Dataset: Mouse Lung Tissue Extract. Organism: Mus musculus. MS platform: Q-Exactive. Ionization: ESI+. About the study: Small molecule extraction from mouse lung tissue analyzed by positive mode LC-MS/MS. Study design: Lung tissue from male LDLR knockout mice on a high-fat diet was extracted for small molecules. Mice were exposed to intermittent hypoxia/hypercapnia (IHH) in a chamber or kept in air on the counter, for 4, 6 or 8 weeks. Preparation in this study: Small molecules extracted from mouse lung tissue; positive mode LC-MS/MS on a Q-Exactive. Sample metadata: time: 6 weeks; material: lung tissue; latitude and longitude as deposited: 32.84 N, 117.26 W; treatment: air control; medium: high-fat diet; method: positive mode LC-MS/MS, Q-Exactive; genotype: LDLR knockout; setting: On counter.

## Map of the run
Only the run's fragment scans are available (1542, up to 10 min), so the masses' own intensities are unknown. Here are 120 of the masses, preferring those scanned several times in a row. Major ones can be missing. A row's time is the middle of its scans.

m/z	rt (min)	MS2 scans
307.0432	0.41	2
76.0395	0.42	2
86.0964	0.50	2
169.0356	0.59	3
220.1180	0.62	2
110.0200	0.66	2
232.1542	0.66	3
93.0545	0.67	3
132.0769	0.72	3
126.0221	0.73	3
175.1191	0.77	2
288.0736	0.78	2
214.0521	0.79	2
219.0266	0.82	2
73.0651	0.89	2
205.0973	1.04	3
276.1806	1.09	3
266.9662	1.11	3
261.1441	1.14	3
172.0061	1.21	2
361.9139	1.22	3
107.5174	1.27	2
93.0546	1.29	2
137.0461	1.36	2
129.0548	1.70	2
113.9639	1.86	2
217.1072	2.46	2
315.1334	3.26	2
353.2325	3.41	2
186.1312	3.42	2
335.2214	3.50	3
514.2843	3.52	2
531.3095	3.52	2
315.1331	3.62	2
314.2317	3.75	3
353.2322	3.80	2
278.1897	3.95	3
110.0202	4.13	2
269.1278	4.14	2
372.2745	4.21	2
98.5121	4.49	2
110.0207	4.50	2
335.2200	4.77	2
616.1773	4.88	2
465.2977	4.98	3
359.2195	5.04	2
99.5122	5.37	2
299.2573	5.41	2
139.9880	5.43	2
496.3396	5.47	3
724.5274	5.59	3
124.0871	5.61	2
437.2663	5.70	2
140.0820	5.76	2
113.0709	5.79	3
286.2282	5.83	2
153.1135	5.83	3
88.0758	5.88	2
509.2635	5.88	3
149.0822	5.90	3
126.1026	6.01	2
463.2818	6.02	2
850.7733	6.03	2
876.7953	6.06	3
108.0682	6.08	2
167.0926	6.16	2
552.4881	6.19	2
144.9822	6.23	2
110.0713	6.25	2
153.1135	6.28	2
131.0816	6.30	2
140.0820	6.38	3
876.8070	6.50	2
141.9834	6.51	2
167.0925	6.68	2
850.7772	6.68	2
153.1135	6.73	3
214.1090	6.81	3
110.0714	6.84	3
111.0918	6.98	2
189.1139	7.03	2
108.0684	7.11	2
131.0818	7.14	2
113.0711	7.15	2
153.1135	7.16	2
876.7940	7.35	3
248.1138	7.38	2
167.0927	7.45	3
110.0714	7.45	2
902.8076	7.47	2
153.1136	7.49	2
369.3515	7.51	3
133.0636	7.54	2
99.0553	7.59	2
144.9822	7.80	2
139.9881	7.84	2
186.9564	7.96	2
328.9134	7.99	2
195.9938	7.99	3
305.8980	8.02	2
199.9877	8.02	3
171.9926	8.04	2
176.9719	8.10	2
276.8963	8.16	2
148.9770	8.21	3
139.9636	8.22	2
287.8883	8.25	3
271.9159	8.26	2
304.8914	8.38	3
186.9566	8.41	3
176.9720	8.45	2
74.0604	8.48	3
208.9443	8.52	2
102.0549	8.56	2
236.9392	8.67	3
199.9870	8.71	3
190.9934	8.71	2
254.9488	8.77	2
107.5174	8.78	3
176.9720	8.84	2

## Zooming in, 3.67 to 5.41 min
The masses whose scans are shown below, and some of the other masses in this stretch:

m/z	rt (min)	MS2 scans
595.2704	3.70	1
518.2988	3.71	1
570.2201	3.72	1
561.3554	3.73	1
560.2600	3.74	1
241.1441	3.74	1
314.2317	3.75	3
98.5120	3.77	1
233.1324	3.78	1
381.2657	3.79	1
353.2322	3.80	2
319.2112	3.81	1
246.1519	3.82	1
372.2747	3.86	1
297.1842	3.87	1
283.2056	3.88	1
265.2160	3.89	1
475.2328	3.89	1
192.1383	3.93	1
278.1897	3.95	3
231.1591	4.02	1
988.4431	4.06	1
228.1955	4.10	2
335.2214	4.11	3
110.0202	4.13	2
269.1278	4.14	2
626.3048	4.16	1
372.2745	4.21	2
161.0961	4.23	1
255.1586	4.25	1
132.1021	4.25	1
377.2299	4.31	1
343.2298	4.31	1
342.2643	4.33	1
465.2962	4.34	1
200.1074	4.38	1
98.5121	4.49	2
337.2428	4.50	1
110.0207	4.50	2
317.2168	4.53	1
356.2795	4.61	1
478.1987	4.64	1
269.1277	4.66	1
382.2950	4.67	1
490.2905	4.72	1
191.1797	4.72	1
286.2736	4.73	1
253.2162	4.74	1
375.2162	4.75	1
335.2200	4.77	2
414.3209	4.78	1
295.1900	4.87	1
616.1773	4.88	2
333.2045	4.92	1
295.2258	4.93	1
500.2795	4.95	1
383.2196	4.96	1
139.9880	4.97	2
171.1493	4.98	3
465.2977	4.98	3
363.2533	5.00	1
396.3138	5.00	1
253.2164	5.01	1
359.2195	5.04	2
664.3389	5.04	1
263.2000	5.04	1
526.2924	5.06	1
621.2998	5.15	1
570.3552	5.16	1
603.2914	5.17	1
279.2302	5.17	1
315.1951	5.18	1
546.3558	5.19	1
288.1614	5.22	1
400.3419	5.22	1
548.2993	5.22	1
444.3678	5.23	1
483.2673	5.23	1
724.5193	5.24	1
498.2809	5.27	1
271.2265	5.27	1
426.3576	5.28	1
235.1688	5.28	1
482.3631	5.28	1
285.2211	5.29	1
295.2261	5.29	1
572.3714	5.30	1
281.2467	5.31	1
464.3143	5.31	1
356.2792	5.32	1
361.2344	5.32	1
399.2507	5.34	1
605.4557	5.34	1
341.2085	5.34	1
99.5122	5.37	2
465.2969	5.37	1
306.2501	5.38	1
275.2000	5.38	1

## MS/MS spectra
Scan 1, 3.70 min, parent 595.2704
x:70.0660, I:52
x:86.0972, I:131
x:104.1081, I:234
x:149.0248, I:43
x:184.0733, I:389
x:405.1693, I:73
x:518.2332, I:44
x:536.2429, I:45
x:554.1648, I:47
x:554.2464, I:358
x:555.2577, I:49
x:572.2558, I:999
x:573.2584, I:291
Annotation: By mass alone: 104.1081 C5H14NO+, 86.0972 C5H12N+, 70.0660 C4H8N+. Often a marker: 104.1081 (choline); isomers are possible. Formula: undetermined. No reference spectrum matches.

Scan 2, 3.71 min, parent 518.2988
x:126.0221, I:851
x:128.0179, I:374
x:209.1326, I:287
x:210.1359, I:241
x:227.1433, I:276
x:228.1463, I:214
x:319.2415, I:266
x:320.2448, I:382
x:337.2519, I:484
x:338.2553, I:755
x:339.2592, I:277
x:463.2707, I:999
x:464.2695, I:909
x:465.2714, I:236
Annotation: Precursor loses 3 H2O to 464.2695. Formula: undetermined. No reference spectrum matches.

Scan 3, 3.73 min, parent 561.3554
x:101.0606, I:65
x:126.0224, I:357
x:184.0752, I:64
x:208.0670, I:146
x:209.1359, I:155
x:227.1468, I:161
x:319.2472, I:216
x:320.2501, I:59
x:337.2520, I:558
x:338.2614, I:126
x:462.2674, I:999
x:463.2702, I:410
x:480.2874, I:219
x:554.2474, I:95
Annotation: Peaks explained: 462.2674 C26H40NO4S+, 337.2520 C16H37N2O3S+, 227.1468 C13H23OS+, 209.1359 C13H21S+, 126.0224 C2H8NO3S+, 101.0606 C5H9O2+. C28H53N2O7S+; most likely C28H49NO7S as [M+NH4]+. No structure assigned. Class: Steroids and steroid derivatives.

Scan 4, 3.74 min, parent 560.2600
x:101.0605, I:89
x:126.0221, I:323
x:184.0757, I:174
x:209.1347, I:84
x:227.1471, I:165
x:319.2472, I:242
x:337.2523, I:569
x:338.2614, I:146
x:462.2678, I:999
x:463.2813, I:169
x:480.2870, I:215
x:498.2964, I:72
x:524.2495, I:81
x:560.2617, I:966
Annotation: By mass alone: 101.0605 C5H9O2+. Formula: undetermined. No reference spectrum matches.

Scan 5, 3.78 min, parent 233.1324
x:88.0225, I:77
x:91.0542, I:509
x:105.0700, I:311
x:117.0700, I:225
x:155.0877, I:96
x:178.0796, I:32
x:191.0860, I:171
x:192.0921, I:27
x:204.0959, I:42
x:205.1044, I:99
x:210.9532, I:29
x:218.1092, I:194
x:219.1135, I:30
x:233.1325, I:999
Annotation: Assigned ions: 117.0700 C9H9+, 105.0700 C8H9+, 91.0542 C7H7+. The ion is C18H17+.
Ranked candidates: C=CC=C1c2ccccc2CCc2ccccc21 as [M+H]+ (11%) | OCCC=C1c2ccccc2CCc2ccccc21 as [M+H-H2O]+ (3%) | none of these (86%)

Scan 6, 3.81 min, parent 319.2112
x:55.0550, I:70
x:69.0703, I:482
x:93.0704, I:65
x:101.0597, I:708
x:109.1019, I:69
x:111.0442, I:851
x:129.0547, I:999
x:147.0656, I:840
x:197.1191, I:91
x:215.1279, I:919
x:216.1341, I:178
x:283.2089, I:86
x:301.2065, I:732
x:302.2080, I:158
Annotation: Peaks explained: 215.1279 C11H19O4+, 147.0656 C6H11O4+, 129.0547 C6H9O3+, 111.0442 C6H7O2+, 101.0597 C5H9O2+, 69.0703 C5H9+. C16H31O6+; most likely C16H30O6 as [M+H]+. No structure assigned. Class: Fatty Acyls.
Ranked candidates for C16H30O6 [M+H]+: bis(3-hydroxy-2,2-dimethylpropyl) hexanedioate, CC(C)(CO)COC(=O)CCCCC(=O)OCC(C)(C)CO (21%) | bis(5-hydroxypentyl) hexanedioate, O=C(CCCCC(=O)OCCCCCO)OCCCCCO (5%) | none of these (74%)

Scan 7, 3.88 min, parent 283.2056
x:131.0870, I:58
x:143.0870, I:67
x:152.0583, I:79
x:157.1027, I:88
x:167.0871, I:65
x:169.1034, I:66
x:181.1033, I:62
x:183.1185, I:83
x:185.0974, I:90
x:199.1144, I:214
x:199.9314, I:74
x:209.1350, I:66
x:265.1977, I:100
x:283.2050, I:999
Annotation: Tentative composition C20H27O+. A better scan would help confirm this.

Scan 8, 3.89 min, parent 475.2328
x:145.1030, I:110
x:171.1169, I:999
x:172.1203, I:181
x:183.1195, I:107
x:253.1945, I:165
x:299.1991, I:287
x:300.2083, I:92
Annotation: Precursor loses C6H8O6 to 299.1991. Peaks explained: 299.1991 C20H27O2+, 253.1945 C19H25+, 171.1169 C13H15+. C26H35O8+; most likely C26H34O8 as [M+H]+. No structure assigned.

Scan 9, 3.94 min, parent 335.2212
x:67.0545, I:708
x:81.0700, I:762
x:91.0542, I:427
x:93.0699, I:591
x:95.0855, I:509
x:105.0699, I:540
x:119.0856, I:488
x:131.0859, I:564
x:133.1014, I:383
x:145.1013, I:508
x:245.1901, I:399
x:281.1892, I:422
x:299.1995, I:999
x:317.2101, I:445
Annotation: Precursor loses H2O to 317.2101, 2 H2O to 299.1995, 3 H2O to 281.1892. The ion is C20H31O4+. A better scan would help confirm this.

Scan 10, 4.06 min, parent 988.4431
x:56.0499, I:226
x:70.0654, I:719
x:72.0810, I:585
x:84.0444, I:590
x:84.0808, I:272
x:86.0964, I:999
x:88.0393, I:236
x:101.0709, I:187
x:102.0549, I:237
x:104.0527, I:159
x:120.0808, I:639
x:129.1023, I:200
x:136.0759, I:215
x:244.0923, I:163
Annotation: By mass alone: 120.0808 C8H10N+, 86.0964 C5H12N+, 84.0444 C4H6NO+, 72.0810 C4H10N+, 70.0654 C4H8N+. Often a marker: 120.0808 (phenylalanine immonium), 86.0964 (leucine or isoleucine immonium), 84.0444 (glutamate or glutamine fragment); isomers are possible. Formula: undetermined. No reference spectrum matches.

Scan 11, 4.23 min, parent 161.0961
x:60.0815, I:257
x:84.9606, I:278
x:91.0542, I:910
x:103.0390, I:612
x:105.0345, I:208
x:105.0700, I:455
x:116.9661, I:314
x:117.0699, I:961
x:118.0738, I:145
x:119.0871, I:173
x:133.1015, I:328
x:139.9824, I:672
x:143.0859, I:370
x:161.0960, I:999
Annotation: Assigned product ions: 143.0859 C11H11+, 133.1015 C10H13+, 117.0699 C9H9+, 105.0700 C8H9+, 105.0345 C7H5O+, 91.0542 C7H7+. The ion is C11H13O+.

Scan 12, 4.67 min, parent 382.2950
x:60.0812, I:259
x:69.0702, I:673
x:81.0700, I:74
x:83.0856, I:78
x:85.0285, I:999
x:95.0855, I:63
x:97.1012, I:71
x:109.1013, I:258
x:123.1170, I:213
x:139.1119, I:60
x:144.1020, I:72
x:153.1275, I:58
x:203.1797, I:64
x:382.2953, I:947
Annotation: Peaks explained: 109.1013 C8H13+, 85.0285 C4H5O2+, 69.0702 C5H9+, 60.0812 C3H10N+. [M+H]+ of CAR 15:2, C22H39NO4 (rule-based lipid annotation).

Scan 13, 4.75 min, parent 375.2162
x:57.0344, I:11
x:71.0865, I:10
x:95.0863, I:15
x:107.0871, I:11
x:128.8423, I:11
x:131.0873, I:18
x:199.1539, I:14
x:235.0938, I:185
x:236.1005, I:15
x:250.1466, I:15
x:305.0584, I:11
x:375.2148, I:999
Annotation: C20H32NaO5+; most likely C20H32O5 as [M+Na]+. No structure assigned.

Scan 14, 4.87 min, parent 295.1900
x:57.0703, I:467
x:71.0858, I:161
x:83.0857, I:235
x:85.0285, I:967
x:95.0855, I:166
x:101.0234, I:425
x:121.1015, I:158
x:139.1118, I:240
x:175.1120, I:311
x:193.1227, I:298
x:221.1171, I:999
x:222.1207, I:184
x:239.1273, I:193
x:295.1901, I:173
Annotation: Fragments: 221.1171 C13H17O3+, 85.0285 C4H5O2+, 57.0703 C4H9+. The ion is C17H27O4+.

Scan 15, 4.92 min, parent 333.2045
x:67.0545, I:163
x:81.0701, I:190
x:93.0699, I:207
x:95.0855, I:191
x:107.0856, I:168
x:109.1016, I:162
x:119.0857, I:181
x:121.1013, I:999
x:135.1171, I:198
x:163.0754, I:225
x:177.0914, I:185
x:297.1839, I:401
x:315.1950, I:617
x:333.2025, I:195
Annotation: Precursor loses H2O to 315.1950, 2 H2O to 297.1839. Peaks explained: 315.1950 C20H27O3+, 297.1839 C20H25O2+, 121.1013 C9H13+. Tentative composition C20H29O4+.

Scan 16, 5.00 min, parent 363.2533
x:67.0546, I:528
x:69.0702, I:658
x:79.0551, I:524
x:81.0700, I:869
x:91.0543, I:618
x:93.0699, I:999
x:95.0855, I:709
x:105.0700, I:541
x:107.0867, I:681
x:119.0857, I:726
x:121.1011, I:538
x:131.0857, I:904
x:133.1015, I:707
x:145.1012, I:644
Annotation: Assigned product ions: 131.0857 C10H11+, 93.0699 C7H9+, 81.0700 C6H9+. C22H35O4+; most likely C22H34O4 as [M+H]+. No structure assigned.

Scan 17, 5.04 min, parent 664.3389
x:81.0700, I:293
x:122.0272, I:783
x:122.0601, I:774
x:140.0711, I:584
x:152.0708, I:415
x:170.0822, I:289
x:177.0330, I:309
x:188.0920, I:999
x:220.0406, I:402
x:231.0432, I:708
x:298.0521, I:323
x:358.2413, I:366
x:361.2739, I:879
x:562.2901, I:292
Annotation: By mass alone: 170.0822 C8H12NO3+, 140.0711 C7H10NO2+, 81.0700 C6H9+. Formula: undetermined. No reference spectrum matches.

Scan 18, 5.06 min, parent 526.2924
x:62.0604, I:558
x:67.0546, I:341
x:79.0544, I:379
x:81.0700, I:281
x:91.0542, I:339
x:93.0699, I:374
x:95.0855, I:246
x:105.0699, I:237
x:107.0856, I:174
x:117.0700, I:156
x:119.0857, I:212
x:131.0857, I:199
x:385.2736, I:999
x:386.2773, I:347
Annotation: Peaks explained: 93.0699 C7H9+, 79.0544 C6H7+, 62.0604 C2H8NO+. The ion is C27H45NO7P+. Class: Glycerophospholipids.

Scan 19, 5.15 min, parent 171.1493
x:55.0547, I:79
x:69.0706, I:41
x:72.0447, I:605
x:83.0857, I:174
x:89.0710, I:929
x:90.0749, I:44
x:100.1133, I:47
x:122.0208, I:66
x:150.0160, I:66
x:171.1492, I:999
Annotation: Fragments: 89.0710 C3H9N2O+, 83.0857 C6H11+, 72.0447 C3H6NO+, 69.0706 C5H9+, 55.0547 C4H7+. C9H19N2O+; most likely C9H18N2O as [M+H]+. No structure assigned.
Ranked candidates for C9H18N2O [M+H]+: 3-Cyclohexyl-1,1-dimethylurea, CN(C)C(=O)NC1CCCCC1 (14%) | none of these (86%)

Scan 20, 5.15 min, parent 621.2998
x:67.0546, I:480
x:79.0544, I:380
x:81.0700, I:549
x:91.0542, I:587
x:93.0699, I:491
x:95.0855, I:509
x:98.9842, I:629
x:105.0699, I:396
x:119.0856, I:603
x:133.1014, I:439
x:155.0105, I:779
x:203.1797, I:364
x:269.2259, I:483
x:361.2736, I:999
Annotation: Peaks explained: 361.2736 C23H37O3+, 155.0105 C3H8O5P+, 119.0856 C9H11+, 98.9842 H4O4P+. A weak lead: LPI 20:4, C29H49O12P, [M+H]+.

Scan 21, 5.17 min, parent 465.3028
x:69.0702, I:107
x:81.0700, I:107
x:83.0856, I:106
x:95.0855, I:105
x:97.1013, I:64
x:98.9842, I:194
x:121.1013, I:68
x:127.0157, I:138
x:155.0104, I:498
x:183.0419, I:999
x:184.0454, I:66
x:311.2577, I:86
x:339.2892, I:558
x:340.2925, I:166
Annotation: By mass alone: 121.1013 C9H13+, 95.0855 C7H11+, 83.0856 C6H11+, 81.0700 C6H9+, 69.0702 C5H9+. Formula: undetermined. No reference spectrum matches.

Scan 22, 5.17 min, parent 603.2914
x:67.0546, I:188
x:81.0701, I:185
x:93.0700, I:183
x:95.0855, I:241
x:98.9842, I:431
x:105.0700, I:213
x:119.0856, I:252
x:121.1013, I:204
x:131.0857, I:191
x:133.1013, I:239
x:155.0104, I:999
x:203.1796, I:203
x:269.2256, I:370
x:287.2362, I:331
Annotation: Elutes with scan 20, and the two masses fit one molecule, C29H49O12P, as [M+H]+ there and [M+H-H2O]+ here. The ion is then C29H48O11P+.

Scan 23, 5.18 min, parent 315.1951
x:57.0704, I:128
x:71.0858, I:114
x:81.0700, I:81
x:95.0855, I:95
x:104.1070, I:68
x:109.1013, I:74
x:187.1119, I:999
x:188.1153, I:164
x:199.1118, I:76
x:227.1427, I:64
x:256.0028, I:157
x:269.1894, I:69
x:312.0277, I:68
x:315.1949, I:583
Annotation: Assigned ions: 187.1119 C13H15O+, 57.0704 C4H9+. Tentatively CC(C)c1ccc2c(c1)C(=O)CC1C(C)(C(=O)O)CCCC21C (C20H26O3, [M+H]+). Class: Prenol lipids.
Ranked candidates for C20H26O3 [M+H]+: CC(C)c1ccc2c(c1)C(=O)CC1C(C)(C(=O)O)CCCC21C (52%) | CC(C)c1ccc2c(c1)C(=O)CC1C(C)(OC=O)CCCC21C (8%) | CC(C)c1ccc2c(c1)C(=O)CC1(C)C(C(=O)O)CCCC21C (5%) | none of these (35%)

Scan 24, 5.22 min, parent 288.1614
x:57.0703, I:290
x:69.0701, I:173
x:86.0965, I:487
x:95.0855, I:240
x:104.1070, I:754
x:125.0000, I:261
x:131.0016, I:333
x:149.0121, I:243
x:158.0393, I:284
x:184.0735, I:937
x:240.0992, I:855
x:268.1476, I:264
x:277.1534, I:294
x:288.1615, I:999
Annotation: By mass alone: 104.1070 C5H14NO+, 95.0855 C7H11+, 86.0965 C5H12N+, 69.0701 C5H9+, 57.0703 C4H9+. Often a marker: 104.1070 (choline); isomers are possible. Formula: undetermined. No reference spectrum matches.

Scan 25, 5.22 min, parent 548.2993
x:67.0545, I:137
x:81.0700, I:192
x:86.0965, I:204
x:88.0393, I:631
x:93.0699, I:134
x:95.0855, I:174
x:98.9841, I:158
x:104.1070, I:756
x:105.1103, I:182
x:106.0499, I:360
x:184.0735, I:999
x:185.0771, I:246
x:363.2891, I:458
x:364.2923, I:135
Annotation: Assigned ions: 363.2891 C23H39O3+, 184.0735 C5H15NO4P+, 104.1070 C5H14NO+, 88.0393 C3H6NO2+. A weak lead: LPS 20:3, C26H46NO9P, [M+H]+.

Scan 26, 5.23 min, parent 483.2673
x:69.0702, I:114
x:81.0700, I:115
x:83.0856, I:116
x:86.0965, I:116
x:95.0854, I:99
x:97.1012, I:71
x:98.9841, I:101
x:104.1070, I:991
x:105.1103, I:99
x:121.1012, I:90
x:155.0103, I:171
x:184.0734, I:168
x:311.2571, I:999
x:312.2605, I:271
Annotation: By mass alone: 104.1070 C5H14NO+, 86.0965 C5H12N+, 83.0856 C6H11+, 81.0700 C6H9+, 69.0702 C5H9+. Often a marker: 104.1070 (choline); isomers are possible. Formula: undetermined. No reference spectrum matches.

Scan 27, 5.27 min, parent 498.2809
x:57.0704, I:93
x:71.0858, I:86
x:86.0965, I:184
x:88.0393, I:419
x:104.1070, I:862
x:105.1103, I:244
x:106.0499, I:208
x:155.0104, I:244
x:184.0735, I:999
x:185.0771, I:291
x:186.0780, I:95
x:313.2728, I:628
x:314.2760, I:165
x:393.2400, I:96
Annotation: Likely the lipid LPS 16:0 (C22H44NO9P, [M+H]+). A better scan would help confirm this.

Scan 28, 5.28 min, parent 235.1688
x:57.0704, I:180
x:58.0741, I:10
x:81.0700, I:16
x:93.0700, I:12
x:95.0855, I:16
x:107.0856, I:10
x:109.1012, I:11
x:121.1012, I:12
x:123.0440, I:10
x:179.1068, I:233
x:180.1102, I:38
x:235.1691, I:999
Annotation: Precursor loses C4H8 to 179.1068. Likely 3,5-Ditert-butyl-4-hydroxybenzaldehyde, CC(C)(C)c1cc(C=O)cc(C(C)(C)C)c1O (C15H22O2, [M+H]+).
Ranked candidates for C15H22O2 [M+H]+: 3,5-Ditert-butyl-4-hydroxybenzaldehyde, CC(C)(C)c1cc(C=O)cc(C(C)(C)C)c1O (85%) | 3,5-Di-tert-butylsalicylaldehyde, CC(C)(C)c1cc(C=O)c(O)c(C(C)(C)C)c1 (6%) | none of these (9%)

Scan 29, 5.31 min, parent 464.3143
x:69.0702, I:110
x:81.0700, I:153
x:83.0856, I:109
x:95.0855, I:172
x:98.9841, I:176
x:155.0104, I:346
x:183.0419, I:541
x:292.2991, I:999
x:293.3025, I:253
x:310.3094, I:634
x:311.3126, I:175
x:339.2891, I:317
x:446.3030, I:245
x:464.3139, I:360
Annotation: Precursor loses H2O to 446.3030. Fragment formulas: 446.3030 C23H45NO5P+, 339.2891 C21H39O3+, 310.3094 C20H40NO+, 292.2991 C20H38N+, 183.0419 C5H12O5P+, 155.0104 C3H8O5P+. A weak lead: LPE O-18:2, C23H46NO6P, [M+H]+.

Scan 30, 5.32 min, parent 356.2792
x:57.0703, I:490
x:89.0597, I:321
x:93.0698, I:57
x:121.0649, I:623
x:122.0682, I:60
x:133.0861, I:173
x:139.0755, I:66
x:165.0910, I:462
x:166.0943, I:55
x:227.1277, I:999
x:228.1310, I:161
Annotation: Peaks explained: 227.1277 C12H19O4+, 165.0910 C10H13O2+, 139.0755 C8H11O2+, 121.0649 C8H9O+, 93.0698 C7H9+, 57.0703 C4H9+. Likely CC(C)(C)CC(C)(C)c1ccc(OCCOCCOCCO)cc1 (C20H34O4, [M+NH4]+). Class: Benzene and substituted derivatives.
Ranked candidates for C20H34O4 [M+NH4]+: CC(C)(C)CC(C)(C)c1ccc(OCCOCCOCCO)cc1 (72%) | none of these (28%)

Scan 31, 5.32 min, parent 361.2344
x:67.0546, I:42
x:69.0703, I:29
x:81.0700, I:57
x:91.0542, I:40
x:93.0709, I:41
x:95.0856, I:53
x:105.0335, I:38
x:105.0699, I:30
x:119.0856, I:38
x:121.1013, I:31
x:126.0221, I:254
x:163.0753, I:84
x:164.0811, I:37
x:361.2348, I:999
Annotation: Appears at about the same time as scan 30, and the two masses fit one molecule, C20H34O4, as [M+NH4]+ there and [M+Na]+ here. The ion is then C20H34NaO4+.

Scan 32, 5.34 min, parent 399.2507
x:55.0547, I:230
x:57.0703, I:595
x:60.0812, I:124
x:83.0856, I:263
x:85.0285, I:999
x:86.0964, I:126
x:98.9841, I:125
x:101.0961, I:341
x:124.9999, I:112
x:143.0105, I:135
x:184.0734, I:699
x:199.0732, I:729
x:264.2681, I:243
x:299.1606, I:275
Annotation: By mass alone: 86.0964 C5H12N+, 85.0285 C4H5O2+, 83.0856 C6H11+, 57.0703 C4H9+, 55.0547 C4H7+. Often a marker: 85.0285 (the acylcarnitine marker); isomers are possible. Formula: undetermined. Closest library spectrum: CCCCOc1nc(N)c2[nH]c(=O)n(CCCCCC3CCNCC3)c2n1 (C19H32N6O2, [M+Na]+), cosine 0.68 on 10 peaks; too weak to name it.

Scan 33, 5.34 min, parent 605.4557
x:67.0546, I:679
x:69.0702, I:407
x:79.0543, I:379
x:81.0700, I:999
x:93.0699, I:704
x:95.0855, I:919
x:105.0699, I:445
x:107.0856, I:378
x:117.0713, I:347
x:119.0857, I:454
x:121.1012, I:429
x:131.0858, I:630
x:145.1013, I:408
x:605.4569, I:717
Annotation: Peaks explained: 131.0858 C10H11+, 119.0857 C9H11+, 95.0855 C7H11+, 93.0699 C7H9+, 81.0700 C6H9+, 67.0546 C5H7+. Tentative composition C40H61O4+.

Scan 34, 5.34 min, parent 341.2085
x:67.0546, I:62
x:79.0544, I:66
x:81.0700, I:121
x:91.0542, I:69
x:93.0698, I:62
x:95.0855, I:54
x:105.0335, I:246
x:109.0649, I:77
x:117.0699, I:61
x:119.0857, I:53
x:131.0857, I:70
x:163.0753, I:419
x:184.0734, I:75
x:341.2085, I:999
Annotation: Fragment formulas: 163.0753 C10H11O2+, 131.0857 C10H11+, 109.0649 C7H9O+, 105.0335 C7H5O+, 91.0542 C7H7+, 81.0700 C6H9+. C20H30NaO3+; most likely C20H30O3 as [M+Na]+. No structure assigned.

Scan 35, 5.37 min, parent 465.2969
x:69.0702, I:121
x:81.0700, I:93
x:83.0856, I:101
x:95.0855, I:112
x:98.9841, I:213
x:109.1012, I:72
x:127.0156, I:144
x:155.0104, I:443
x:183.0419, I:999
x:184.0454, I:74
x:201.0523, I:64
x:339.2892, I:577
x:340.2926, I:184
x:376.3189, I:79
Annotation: Assigned ions: 339.2892 C21H39O3+, 183.0419 C5H12O5P+. Tentatively CCCCCCCCC=CCCCCCCCC(=O)OCC(O)COP(=O)(O)OCC or a related isomer (C23H45O7P, [M+H]+). Class: Glycerophospholipids.
Ranked candidates for C23H45O7P [M+H]+: CCCCCCCCC=CCCCCCCCC(=O)OCC(O)COP(=O)(O)OCC (46%) | CCCCCCCCC=CCCCCCCCC(=O)OCC(O)COP(=O)(OC)OC (10%) | none of these (44%)

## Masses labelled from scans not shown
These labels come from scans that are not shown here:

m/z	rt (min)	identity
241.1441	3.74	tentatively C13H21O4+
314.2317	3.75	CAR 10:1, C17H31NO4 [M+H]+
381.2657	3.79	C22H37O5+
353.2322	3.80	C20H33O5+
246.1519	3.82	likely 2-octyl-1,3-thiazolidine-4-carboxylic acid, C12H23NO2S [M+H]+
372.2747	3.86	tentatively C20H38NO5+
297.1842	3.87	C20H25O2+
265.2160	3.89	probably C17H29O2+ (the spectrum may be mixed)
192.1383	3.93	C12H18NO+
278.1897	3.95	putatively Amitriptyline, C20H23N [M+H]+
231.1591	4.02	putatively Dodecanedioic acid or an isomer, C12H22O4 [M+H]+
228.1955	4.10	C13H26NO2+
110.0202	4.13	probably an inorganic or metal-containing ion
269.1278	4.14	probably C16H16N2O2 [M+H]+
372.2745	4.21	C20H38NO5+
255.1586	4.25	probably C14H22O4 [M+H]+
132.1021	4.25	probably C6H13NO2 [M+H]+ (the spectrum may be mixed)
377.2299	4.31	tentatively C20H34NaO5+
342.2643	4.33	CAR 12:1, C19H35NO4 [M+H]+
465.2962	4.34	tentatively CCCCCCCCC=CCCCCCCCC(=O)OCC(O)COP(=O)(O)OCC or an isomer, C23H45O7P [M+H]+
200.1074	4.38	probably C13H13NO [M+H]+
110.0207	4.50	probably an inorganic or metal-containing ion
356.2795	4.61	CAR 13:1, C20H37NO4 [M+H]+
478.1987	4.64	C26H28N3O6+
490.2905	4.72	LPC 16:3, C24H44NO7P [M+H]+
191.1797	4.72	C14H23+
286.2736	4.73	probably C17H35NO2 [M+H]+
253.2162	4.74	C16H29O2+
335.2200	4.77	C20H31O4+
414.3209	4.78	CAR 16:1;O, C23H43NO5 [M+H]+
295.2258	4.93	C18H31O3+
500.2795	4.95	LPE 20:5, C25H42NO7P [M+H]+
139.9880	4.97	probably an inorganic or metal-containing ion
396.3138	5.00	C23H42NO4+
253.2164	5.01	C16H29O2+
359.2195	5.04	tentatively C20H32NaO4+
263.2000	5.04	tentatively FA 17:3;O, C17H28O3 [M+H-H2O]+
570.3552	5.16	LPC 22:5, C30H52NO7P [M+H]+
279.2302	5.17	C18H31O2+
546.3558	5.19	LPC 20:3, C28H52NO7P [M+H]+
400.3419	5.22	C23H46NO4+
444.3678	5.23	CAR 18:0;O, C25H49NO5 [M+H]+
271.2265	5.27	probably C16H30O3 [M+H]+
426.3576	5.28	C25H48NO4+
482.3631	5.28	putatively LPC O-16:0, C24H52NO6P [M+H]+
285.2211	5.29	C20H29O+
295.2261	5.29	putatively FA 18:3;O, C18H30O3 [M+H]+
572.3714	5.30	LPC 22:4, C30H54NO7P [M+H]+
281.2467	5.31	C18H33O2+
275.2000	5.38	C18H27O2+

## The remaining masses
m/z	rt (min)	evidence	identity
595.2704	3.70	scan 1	unknown
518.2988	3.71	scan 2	unknown
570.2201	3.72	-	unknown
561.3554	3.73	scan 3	probably C28H49NO7S [M+NH4]+
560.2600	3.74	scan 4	unknown
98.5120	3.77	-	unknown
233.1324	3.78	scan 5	C18H17+
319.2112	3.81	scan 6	probably C16H30O6 [M+H]+
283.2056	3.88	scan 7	tentatively C20H27O+
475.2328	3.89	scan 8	probably C26H34O8 [M+H]+
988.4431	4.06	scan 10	unknown
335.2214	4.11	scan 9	probably C20H31O4+
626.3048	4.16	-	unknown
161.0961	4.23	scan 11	C11H13O+
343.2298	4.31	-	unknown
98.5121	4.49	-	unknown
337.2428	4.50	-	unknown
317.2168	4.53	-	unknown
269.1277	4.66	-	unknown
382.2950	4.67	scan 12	CAR 15:2, C22H39NO4 [M+H]+
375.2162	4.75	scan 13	probably C20H32O5 [M+Na]+
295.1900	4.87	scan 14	C17H27O4+
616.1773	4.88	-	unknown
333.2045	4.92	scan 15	tentatively C20H29O4+
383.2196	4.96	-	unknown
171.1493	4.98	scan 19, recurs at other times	probably C9H18N2O [M+H]+ (perhaps background, or a peak's tail)
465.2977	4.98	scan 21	unknown
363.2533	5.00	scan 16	probably C22H34O4 [M+H]+
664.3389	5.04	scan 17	unknown
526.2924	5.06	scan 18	C27H45NO7P+
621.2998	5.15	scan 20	tentatively LPI 20:4, C29H49O12P [M+H]+
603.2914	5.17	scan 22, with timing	probably [M+H-H2O]+ of the molecule that gives 621.2998 (tentatively LPI 20:4)
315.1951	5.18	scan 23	tentatively CC(C)c1ccc2c(c1)C(=O)CC1C(C)(C(=O)O)CCCC21C, C20H26O3 [M+H]+
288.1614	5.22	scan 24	unknown
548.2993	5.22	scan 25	tentatively LPS 20:3, C26H46NO9P [M+H]+
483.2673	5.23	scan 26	unknown
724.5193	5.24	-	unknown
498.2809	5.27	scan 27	likely LPS 16:0, C22H44NO9P [M+H]+
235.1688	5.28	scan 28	likely 3,5-Ditert-butyl-4-hydroxybenzaldehyde, C15H22O2 [M+H]+, usually a lab contaminant
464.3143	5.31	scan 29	tentatively LPE O-18:2, C23H46NO6P [M+H]+
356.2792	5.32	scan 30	likely CC(C)(C)CC(C)(C)c1ccc(OCCOCCOCCO)cc1, C20H34O4 [M+NH4]+, usually a lab contaminant
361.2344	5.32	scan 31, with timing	probably [M+Na]+ of the molecule that gives 356.2792 (likely CC(C)(C)CC(C)(C)c1ccc(OCCOCCOCCO)cc1), usually a lab contaminant
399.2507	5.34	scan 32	unknown
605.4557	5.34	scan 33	tentatively C40H61O4+
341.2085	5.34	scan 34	probably C20H30O3 [M+Na]+
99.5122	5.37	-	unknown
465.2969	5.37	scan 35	tentatively CCCCCCCCC=CCCCCCCCC(=O)OCC(O)COP(=O)(O)OCC or an isomer, C23H45O7P [M+H]+
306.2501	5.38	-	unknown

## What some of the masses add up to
- At 5.15 min, 2 masses probably come from one molecule, tentatively LPI 20:4 (C29H49O12P): 621.2998 [M+H]+ and 603.2914 [M+H-H2O]+.
- At 5.32 min, 2 masses probably come from one molecule, likely CC(C)(C)CC(C)(C)c1ccc(OCCOCCOCCO)cc1 (C20H34O4), usually a lab contaminant: 356.2792 [M+NH4]+ and 361.2344 [M+Na]+.